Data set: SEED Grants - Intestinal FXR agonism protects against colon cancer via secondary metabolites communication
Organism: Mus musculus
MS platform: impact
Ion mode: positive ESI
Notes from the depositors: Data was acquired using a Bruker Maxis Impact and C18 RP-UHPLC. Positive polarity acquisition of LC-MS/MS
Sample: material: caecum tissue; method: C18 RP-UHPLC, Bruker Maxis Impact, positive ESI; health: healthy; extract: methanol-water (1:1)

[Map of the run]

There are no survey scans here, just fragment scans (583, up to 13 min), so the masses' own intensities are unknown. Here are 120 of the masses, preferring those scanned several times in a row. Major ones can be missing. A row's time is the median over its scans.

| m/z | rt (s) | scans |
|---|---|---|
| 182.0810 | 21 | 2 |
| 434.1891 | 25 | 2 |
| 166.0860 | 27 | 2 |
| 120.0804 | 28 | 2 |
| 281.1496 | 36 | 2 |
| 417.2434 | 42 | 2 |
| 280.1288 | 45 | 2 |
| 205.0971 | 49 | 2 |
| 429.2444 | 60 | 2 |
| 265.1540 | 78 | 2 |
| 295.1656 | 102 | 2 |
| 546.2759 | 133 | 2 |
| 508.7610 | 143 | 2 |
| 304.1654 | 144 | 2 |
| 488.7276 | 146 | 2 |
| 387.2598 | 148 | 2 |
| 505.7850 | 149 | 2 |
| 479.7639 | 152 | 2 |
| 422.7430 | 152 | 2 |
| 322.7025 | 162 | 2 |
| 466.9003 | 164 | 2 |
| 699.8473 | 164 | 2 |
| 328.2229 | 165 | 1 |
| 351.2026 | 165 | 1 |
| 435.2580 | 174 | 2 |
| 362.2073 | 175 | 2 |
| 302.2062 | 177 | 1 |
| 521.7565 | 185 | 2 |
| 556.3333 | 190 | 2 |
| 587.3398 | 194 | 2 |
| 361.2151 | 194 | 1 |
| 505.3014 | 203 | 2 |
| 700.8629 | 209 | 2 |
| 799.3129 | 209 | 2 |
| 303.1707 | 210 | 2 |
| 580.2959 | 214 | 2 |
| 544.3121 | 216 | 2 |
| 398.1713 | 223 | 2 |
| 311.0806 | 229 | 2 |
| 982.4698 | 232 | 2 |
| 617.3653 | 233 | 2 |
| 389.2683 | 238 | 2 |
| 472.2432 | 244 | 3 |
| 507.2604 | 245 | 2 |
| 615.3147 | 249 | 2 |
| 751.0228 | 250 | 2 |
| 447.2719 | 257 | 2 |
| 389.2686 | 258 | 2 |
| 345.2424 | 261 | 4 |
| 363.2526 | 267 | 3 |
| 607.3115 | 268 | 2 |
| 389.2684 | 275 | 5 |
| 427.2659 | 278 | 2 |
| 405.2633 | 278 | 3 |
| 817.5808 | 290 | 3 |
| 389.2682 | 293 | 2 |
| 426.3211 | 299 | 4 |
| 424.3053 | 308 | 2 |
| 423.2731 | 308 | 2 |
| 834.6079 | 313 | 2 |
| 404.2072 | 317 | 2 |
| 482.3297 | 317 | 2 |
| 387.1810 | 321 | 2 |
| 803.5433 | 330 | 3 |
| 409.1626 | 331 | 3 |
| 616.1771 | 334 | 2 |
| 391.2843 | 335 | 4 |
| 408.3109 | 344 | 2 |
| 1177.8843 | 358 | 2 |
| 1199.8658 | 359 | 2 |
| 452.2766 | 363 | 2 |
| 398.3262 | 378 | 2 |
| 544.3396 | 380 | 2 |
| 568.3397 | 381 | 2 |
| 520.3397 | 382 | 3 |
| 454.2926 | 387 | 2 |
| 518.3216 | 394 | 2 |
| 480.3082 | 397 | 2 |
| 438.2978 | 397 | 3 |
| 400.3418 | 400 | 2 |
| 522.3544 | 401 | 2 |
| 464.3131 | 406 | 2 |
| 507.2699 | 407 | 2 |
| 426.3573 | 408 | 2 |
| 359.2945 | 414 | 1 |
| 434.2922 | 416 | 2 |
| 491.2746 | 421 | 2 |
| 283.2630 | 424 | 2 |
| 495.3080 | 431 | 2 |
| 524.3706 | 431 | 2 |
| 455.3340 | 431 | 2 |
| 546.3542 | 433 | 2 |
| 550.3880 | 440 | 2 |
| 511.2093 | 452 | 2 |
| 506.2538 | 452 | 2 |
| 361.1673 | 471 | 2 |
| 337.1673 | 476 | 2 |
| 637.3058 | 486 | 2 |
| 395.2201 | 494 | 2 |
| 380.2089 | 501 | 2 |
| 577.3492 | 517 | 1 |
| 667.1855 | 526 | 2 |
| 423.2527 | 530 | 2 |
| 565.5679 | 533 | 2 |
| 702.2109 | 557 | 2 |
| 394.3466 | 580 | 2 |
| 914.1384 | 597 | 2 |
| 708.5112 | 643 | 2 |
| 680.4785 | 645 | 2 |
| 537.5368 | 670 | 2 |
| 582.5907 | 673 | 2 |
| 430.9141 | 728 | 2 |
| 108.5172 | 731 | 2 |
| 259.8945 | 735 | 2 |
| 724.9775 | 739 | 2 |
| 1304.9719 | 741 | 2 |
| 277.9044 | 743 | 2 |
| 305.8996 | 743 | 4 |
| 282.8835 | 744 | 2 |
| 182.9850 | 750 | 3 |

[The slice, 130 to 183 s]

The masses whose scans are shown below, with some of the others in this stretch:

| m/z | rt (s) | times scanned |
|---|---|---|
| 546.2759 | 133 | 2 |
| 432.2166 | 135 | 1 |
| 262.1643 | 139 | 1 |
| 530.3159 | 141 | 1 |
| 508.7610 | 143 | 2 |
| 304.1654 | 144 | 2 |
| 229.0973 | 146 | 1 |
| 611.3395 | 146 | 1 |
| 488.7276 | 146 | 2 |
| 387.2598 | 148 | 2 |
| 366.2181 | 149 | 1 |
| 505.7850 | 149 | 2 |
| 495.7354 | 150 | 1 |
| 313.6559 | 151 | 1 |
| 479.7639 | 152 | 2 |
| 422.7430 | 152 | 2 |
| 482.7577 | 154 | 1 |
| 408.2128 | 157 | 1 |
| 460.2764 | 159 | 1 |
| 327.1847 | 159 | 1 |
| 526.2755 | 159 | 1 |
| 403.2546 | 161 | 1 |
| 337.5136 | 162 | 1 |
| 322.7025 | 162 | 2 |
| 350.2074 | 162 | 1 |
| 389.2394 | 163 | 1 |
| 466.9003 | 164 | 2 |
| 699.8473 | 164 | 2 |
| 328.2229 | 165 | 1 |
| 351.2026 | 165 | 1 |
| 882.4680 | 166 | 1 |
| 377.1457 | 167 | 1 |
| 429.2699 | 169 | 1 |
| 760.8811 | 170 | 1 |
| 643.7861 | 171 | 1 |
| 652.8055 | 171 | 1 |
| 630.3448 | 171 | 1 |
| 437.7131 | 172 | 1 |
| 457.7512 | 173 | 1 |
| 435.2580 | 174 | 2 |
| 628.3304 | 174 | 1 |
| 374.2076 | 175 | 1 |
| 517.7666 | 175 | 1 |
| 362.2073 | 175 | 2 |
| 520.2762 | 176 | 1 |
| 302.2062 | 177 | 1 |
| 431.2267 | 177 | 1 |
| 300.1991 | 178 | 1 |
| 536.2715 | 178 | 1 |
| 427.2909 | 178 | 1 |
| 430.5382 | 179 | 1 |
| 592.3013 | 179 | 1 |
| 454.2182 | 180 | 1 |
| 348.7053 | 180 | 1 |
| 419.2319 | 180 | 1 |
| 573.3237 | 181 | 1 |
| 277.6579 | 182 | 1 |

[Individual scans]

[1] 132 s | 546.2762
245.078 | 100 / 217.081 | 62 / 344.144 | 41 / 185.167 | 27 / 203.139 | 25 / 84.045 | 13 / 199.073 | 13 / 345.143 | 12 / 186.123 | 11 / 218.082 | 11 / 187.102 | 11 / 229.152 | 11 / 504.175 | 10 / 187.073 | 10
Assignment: Best ion formula, uncertain: C23H40N5O10+.

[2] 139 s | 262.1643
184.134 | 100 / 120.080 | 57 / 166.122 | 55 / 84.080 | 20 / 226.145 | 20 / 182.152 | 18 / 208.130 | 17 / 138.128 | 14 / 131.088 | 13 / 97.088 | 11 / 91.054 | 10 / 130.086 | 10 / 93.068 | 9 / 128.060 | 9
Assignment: Best ion formula, uncertain: C12H24NO5+.
Peaks:
91.054 = C7H7+
120.080 = C8H10N+
130.086 = C6H12NO2+
138.128 = C9H16N+
166.122 = C10H16NO+
184.134 = C10H18NO2+ (C2H6O3 lost)

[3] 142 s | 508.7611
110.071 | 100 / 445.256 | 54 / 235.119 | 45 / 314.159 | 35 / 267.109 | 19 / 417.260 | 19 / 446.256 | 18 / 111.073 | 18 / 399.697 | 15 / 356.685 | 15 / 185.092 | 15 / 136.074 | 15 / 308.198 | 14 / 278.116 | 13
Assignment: Low-mass fragments fit 110.071 C5H8N3+. Often a marker: 110.071 (histidine immonium); isomers are possible. No confident formula. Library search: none.

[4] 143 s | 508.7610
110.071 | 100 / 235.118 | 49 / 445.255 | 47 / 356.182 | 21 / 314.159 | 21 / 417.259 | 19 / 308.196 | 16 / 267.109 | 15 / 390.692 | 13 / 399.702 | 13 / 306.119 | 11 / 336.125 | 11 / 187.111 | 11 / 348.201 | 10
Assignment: Low-mass fragments fit 110.071 C5H8N3+. Often a marker: 110.071 (histidine immonium); isomers are possible. No confident formula. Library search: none.

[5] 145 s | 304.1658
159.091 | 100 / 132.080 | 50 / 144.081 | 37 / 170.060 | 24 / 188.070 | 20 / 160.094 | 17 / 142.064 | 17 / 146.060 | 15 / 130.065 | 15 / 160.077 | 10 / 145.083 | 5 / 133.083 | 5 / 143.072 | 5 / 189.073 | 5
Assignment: [M+H]+ of C16H21N3O3; a weak lead is tryptophylvaline, CC(C)C(NC(=O)C(N)Cc1c[nH]c2ccccc12)C(=O)O or something close to it. Class: Carboxylic acids and derivatives.
Peaks:
130.065 = C9H8N+
132.080 = C9H10N+
142.064 = C10H8N+
144.081 = C10H10N+
146.060 = C9H8NO+
159.091 = C10H11N2+
170.060 = C11H8NO+
188.070 = C11H10NO2+

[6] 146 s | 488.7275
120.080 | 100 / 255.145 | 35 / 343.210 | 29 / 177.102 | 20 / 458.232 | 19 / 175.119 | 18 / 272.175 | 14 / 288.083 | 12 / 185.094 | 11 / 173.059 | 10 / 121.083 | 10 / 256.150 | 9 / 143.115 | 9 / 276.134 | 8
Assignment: Low-mass fragments fit 120.080 C8H10N+. Often a marker: 120.080 (phenylalanine immonium); isomers are possible. No confident formula. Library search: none.

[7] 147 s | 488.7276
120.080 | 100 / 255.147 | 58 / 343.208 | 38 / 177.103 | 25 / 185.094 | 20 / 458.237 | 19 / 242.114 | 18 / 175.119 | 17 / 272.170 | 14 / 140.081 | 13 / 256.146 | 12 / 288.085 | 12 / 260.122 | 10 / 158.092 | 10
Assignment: Low-mass fragments fit 158.092 C6H12N3O2+, 140.081 C6H10N3O+. No confident formula. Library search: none.

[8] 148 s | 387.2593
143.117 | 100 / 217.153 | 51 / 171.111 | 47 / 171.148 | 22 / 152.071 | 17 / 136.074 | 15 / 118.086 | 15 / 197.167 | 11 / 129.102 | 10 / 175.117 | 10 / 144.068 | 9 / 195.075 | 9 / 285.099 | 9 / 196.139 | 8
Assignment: Best ion formula, uncertain: C18H35N4O5+.
Peaks:
118.086 = C5H12NO2+
129.102 = C6H13N2O+
136.074 = C6H8N4+•
143.117 = C7H15N2O+
152.071 = C8H10NO2+
171.148 = C9H19N2O+

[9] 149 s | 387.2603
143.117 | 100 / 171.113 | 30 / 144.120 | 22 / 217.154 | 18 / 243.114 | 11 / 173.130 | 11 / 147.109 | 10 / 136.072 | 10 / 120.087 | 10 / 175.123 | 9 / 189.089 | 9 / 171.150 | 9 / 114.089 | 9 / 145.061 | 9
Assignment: Low-mass fragments fit 171.113 C8H15N2O2+, 145.061 C5H9N2O3+, 143.117 C7H15N2O+. No confident formula. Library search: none.

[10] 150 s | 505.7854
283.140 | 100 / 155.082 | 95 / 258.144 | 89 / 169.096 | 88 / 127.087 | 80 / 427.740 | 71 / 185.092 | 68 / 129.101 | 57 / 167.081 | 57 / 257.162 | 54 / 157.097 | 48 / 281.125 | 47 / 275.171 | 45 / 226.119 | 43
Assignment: Low-mass fragments fit 157.097 C7H13N2O2+, 155.082 C7H11N2O2+, 127.087 C6H11N2O+. No confident formula. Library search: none.

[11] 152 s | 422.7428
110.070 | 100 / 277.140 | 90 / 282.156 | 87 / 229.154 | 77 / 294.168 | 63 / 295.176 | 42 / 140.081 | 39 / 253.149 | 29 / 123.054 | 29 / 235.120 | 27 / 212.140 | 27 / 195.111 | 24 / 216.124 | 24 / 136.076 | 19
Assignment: No confident formula. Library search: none.

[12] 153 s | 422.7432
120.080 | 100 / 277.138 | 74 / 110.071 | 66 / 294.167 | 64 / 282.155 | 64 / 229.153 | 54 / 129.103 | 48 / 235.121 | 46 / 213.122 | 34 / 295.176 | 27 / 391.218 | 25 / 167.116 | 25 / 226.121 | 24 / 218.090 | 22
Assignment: Low-mass fragments fit 120.080 C8H10N+, 110.071 C5H8N3+. Often a marker: 120.080 (phenylalanine immonium), 110.071 (histidine immonium); isomers are possible. No confident formula. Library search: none.

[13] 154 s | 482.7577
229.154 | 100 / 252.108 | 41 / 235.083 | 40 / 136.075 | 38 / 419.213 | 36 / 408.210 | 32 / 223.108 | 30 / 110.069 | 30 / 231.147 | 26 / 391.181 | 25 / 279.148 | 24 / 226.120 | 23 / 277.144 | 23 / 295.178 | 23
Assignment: Low-mass fragments fit 136.075 C8H10NO+. Often a marker: 136.075 (tyrosine immonium); isomers are possible. No confident formula. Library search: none.

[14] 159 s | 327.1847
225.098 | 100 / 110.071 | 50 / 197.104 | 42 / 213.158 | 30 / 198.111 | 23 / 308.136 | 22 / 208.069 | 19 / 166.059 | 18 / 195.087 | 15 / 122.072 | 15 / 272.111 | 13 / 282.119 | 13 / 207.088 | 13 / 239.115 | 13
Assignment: Low-mass fragments fit 110.071 C5H8N3+. Often a marker: 110.071 (histidine immonium); isomers are possible. No confident formula. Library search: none.

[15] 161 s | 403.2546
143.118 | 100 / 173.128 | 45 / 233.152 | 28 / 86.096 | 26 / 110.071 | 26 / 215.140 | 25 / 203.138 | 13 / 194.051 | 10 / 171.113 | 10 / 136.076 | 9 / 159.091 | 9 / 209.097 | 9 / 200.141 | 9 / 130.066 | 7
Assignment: Best ion formula, uncertain: C18H35N4O6+.
Peaks:
86.096 = C5H12N+
110.071 = C5H8N3+
136.076 = C8H10NO+
143.118 = C7H15N2O+
159.091 = C10H11N2+
171.113 = C8H15N2O2+
173.128 = C8H17N2O2+
203.138 = C9H19N2O3+

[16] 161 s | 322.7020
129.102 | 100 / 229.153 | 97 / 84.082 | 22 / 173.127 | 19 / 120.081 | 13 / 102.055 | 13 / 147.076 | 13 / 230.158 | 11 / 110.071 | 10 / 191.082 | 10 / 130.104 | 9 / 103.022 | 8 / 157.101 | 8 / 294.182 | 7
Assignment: Low-mass fragments fit 120.081 C8H10N+, 110.071 C5H8N3+, 102.055 C4H8NO2+. No confident formula. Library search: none.

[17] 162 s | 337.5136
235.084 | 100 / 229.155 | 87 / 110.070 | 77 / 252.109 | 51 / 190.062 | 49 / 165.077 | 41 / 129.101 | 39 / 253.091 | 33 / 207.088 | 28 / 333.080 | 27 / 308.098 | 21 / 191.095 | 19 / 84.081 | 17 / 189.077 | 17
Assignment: Low-mass fragments fit 84.081 C5H10N+. Often a marker: 84.081 (lysine or pipecolate immonium); isomers are possible. No confident formula. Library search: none.

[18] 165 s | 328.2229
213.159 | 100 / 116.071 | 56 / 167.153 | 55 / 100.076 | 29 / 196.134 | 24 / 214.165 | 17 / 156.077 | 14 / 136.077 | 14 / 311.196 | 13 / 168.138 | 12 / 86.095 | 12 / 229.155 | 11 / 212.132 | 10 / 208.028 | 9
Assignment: Likely formula C16H29N3O4 ([M+H]+, ion C16H30N3O4+).
Chance of each structure for C16H29N3O4 [M+H]+:
Val-Leu-Pro, CC(C)CC(NC(=O)C(N)C(C)C)C(=O)N1CCCC1C(=O)O, p=0.06
Val-Ile-Pro, CCC(C)C(NC(=O)C(N)C(C)C)C(=O)N1CCCC1C(=O)O, p=0.04
something else, p=0.90
Peaks:
100.076 = C5H10NO+
116.071 = C5H10NO2+
156.077 = C6H10N3O2+
167.153 = C10H19N2+
168.138 = C10H18NO+
213.159 = C11H21N2O2+
229.155 = C11H21N2O3+ (C5H9NO lost)
311.196 = C16H27N2O4+ (NH3 lost)

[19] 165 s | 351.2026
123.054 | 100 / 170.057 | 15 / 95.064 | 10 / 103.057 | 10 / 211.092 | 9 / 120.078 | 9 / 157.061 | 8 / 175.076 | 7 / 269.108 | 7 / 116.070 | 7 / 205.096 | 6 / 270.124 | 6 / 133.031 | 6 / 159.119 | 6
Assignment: Best ion formula, uncertain: C17H27N4O4+.
Peaks:
116.070 = C5H10NO2+
123.054 = C6H7N2O+
157.061 = C6H9N2O3+
170.057 = C8H10O4+•
175.076 = C11H11O2+
205.096 = C11H13N2O2+
270.124 = C15H16N3O2+

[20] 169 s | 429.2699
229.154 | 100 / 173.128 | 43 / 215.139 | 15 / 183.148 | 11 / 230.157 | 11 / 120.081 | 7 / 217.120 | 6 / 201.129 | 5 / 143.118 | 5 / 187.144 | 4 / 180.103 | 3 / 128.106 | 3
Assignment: Likely formula C20H36N4O6 ([M+H]+, ion C20H37N4O6+).
Chance of each structure for C20H36N4O6 [M+H]+:
CCC(C)C(NC(=O)C1CCCN1C(=O)C(NC(=O)C(N)C(C)O)C(C)C)C(=O)O (in silico), p=0.07
CC(C)CC(NC(=O)C1CCCN1C(=O)C(NC(=O)C(N)C(C)O)C(C)C)C(=O)O (in silico), p=0.06
something else, p=0.87
Peaks:
120.081 = C8H10N+
143.118 = C7H15N2O+
173.128 = C8H17N2O2+
215.139 = C10H19N2O3+
229.154 = C11H21N2O3+

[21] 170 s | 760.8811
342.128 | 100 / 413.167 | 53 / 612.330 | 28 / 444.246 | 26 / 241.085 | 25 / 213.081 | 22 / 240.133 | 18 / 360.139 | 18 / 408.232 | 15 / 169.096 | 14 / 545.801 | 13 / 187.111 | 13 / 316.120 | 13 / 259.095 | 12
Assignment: No confident formula. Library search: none.

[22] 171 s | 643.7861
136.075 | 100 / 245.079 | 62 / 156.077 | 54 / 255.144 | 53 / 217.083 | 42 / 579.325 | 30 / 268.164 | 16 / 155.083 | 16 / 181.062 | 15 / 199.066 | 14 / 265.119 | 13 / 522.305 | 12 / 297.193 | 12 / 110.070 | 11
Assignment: Low-mass fragments fit 156.077 C6H10N3O2+, 136.075 C8H10NO+. Often a marker: 136.075 (tyrosine immonium); isomers are possible. No confident formula. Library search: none.

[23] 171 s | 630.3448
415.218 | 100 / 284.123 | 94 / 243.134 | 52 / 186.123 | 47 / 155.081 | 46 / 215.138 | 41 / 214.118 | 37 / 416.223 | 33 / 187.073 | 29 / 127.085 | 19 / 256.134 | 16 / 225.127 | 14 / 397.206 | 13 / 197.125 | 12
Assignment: Best ion formula, uncertain: C27H48N7O10+. The call may need more than this one scan.
Peaks:
155.081 = C7H11N2O2+
186.123 = C8H16N3O2+
187.073 = C8H7N6+
214.118 = C9H16N3O3+
215.138 = C10H19N2O3+
225.127 = C16H17O+
243.134 = C11H19N2O4+
284.123 = C12H18N3O5+
415.218 = C18H31N4O7+

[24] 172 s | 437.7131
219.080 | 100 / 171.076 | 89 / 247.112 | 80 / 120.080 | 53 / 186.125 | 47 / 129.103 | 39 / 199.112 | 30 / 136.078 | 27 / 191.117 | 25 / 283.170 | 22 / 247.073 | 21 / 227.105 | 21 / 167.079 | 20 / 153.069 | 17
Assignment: Low-mass fragments fit 171.076 C7H11N2O3+. No confident formula. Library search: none.

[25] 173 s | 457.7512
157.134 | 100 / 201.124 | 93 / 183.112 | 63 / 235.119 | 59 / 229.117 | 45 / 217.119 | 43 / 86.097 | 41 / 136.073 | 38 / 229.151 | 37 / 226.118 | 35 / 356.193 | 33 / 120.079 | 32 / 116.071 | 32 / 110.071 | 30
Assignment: Low-mass fragments fit 157.134 C8H17N2O+, 110.071 C5H8N3+. Often a marker: 110.071 (histidine immonium); isomers are possible. No confident formula. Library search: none.

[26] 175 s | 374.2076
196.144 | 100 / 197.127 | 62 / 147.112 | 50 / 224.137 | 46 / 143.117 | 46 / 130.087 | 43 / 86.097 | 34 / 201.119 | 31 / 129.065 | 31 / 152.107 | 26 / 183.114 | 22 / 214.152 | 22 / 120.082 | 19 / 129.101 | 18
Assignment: Low-mass fragments fit 152.107 C9H14NO+, 86.097 C5H12N+. Often a marker: 86.097 (leucine or isoleucine immonium); isomers are possible. No confident formula. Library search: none.

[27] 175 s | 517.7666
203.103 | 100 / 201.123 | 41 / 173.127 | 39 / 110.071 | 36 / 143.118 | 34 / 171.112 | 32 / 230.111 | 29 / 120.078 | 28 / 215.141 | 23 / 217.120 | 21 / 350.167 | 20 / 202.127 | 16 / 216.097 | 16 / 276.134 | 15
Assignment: Low-mass fragments fit 171.112 C8H15N2O2+, 143.118 C7H15N2O+, 110.071 C5H8N3+. Often a marker: 110.071 (histidine immonium); isomers are possible. No confident formula. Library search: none.

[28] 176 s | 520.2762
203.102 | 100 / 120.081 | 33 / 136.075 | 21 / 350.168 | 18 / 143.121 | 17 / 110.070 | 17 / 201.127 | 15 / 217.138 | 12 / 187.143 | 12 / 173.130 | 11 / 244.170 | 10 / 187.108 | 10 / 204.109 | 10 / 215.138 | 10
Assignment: Best ion formula, uncertain: C25H38N5O7+.
Peaks:
110.070 = C5H8N3+
120.081 = C8H10N+
136.075 = C8H10NO+
187.108 = C8H15N2O3+
187.143 = C9H19N2O2+
201.127 = C14H17O+
203.102 = C8H15N2O4+
204.109 = C6H14N5O3+
215.138 = C10H19N2O3+
244.170 = C16H22NO+
350.168 = C12H24N5O7+

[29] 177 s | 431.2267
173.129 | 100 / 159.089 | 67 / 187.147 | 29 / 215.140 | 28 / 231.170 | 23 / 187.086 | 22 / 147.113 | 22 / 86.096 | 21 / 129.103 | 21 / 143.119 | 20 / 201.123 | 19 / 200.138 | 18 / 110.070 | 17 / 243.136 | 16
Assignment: Low-mass fragments fit 173.129 C8H17N2O2+, 86.096 C5H12N+. Often a marker: 86.096 (leucine or isoleucine immonium); isomers are possible. No confident formula. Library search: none.

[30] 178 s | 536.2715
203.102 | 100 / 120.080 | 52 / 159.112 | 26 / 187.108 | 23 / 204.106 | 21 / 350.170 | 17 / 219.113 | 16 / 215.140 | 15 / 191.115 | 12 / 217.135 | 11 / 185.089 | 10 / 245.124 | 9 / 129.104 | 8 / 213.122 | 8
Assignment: Best ion formula, uncertain: C25H38N5O8+.
Chance of each structure for C25H37N5O8 [M+H]+:
CC(C)C(N)C(=O)NC(CO)C(=O)NC(Cc1ccccc1)C(=O)N1CCCC1C(=O)NC(CO)C(=O)O (in silico), p=0.12
something else, p=0.88
Peaks:
120.080 = C8H10N+
159.112 = C7H15N2O2+
187.108 = C8H15N2O3+
203.102 = C8H15N2O4+
215.140 = C10H19N2O3+
219.113 = C12H15N2O2+
245.124 = C9H17N4O4+
350.170 = C17H24N3O5+

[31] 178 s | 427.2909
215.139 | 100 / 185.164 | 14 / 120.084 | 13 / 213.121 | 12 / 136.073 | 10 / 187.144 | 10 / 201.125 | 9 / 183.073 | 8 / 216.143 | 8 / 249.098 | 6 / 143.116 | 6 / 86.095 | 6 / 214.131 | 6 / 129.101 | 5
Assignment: Best ion formula, uncertain: C21H39N4O5+.
Chance of each structure for C21H38N4O5 [M+H]+:
CC(C)CC(NC(=O)C(N)C(C)C)C(=O)N1CCCC1C(=O)NC(C(=O)O)C(C)C, p=0.16
something else, p=0.84
Peaks:
129.101 = C6H13N2O+
185.164 = C10H21N2O+
187.144 = C9H19N2O2+
215.139 = C10H19N2O3+

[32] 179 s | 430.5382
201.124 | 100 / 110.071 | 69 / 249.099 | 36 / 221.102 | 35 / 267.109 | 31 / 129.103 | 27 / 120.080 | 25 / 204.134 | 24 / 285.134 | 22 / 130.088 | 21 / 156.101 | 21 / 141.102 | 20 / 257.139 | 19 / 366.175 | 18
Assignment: Low-mass fragments fit 141.102 C7H13N2O+, 110.071 C5H8N3+. Often a marker: 110.071 (histidine immonium); isomers are possible. No confident formula. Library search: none.

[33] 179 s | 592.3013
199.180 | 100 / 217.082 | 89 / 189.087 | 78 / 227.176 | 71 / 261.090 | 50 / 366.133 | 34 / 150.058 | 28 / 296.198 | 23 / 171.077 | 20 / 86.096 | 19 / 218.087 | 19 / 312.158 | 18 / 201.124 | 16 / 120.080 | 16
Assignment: Low-mass fragments fit 86.096 C5H12N+. Often a marker: 86.096 (leucine or isoleucine immonium); isomers are possible. No confident formula. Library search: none.

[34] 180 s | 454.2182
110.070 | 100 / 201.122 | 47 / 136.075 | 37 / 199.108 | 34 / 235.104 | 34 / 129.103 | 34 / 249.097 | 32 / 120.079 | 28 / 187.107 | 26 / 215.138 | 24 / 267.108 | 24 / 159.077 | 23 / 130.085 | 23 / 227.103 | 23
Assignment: Low-mass fragments fit 136.075 C8H10NO+. Often a marker: 136.075 (tyrosine immonium); isomers are possible. No confident formula. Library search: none.

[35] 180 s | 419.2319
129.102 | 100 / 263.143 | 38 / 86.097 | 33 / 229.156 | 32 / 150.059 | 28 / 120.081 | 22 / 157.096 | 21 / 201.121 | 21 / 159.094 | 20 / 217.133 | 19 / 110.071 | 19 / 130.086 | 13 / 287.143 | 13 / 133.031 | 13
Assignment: Low-mass fragments fit 129.102 C6H13N2O+, 120.081 C8H10N+, 110.071 C5H8N3+. Often a marker: 120.081 (phenylalanine immonium), 110.071 (histidine immonium); isomers are possible. No confident formula. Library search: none.

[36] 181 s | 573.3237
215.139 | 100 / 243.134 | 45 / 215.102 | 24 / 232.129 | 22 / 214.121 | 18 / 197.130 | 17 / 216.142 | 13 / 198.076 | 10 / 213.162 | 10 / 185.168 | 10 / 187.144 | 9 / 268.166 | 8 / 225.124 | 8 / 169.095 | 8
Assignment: Likely formula C25H44N6O9 ([M+H]+, ion C25H45N6O9+).
Peaks:
187.144 = C9H19N2O2+
215.102 = C9H15N2O4+
215.139 = C10H19N2O3+
225.124 = C11H17N2O3+
232.129 = C9H18N3O4+

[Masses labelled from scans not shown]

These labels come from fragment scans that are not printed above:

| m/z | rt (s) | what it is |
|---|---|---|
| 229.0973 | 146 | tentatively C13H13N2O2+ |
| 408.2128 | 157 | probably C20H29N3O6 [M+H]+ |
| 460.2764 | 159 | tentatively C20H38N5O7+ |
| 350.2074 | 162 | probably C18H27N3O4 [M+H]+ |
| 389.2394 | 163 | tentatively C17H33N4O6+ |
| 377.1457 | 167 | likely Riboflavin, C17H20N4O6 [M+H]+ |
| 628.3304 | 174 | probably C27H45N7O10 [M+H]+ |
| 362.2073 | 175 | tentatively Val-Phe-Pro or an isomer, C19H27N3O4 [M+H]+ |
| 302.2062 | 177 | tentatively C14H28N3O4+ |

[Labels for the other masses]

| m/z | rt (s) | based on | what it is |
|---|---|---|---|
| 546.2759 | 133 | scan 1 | tentatively C23H40N5O10+ |
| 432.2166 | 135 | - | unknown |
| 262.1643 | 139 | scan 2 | tentatively C12H24NO5+ |
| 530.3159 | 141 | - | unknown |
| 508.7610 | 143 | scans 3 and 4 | unknown |
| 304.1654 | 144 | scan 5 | tentatively tryptophylvaline or an isomer, C16H21N3O3 [M+H]+ |
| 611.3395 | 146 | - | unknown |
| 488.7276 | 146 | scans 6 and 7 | unknown |
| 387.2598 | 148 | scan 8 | tentatively C18H35N4O5+ |
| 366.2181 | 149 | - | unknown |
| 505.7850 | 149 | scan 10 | unknown |
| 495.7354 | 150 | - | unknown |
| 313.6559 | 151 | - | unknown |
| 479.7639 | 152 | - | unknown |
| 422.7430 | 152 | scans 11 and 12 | unknown |
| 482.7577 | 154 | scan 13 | unknown |
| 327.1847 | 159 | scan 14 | unknown |
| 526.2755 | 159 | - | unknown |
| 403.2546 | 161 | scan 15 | tentatively C18H35N4O6+ |
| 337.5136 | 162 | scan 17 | unknown |
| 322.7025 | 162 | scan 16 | unknown |
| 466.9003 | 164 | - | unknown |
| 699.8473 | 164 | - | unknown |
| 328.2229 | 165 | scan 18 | probably C16H29N3O4 [M+H]+ |
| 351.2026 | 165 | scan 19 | tentatively C17H27N4O4+ |
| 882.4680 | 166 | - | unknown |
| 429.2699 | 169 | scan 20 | probably C20H36N4O6 [M+H]+ |
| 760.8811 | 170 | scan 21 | unknown |
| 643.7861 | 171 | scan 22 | unknown |
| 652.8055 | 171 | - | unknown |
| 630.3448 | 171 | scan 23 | tentatively C27H48N7O10+ |
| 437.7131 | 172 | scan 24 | unknown |
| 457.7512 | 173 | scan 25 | unknown |
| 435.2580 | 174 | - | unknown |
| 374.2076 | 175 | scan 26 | unknown |
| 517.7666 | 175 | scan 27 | unknown |
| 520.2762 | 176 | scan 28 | tentatively C25H38N5O7+ |
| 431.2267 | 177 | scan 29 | unknown |
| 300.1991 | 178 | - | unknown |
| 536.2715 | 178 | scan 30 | tentatively C25H38N5O8+ |
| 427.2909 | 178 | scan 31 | tentatively C21H39N4O5+ |
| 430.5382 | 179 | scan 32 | unknown |
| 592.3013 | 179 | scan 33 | unknown |
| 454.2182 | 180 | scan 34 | unknown |
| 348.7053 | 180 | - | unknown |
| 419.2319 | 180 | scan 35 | unknown |
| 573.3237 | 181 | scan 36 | probably C25H44N6O9 [M+H]+ |
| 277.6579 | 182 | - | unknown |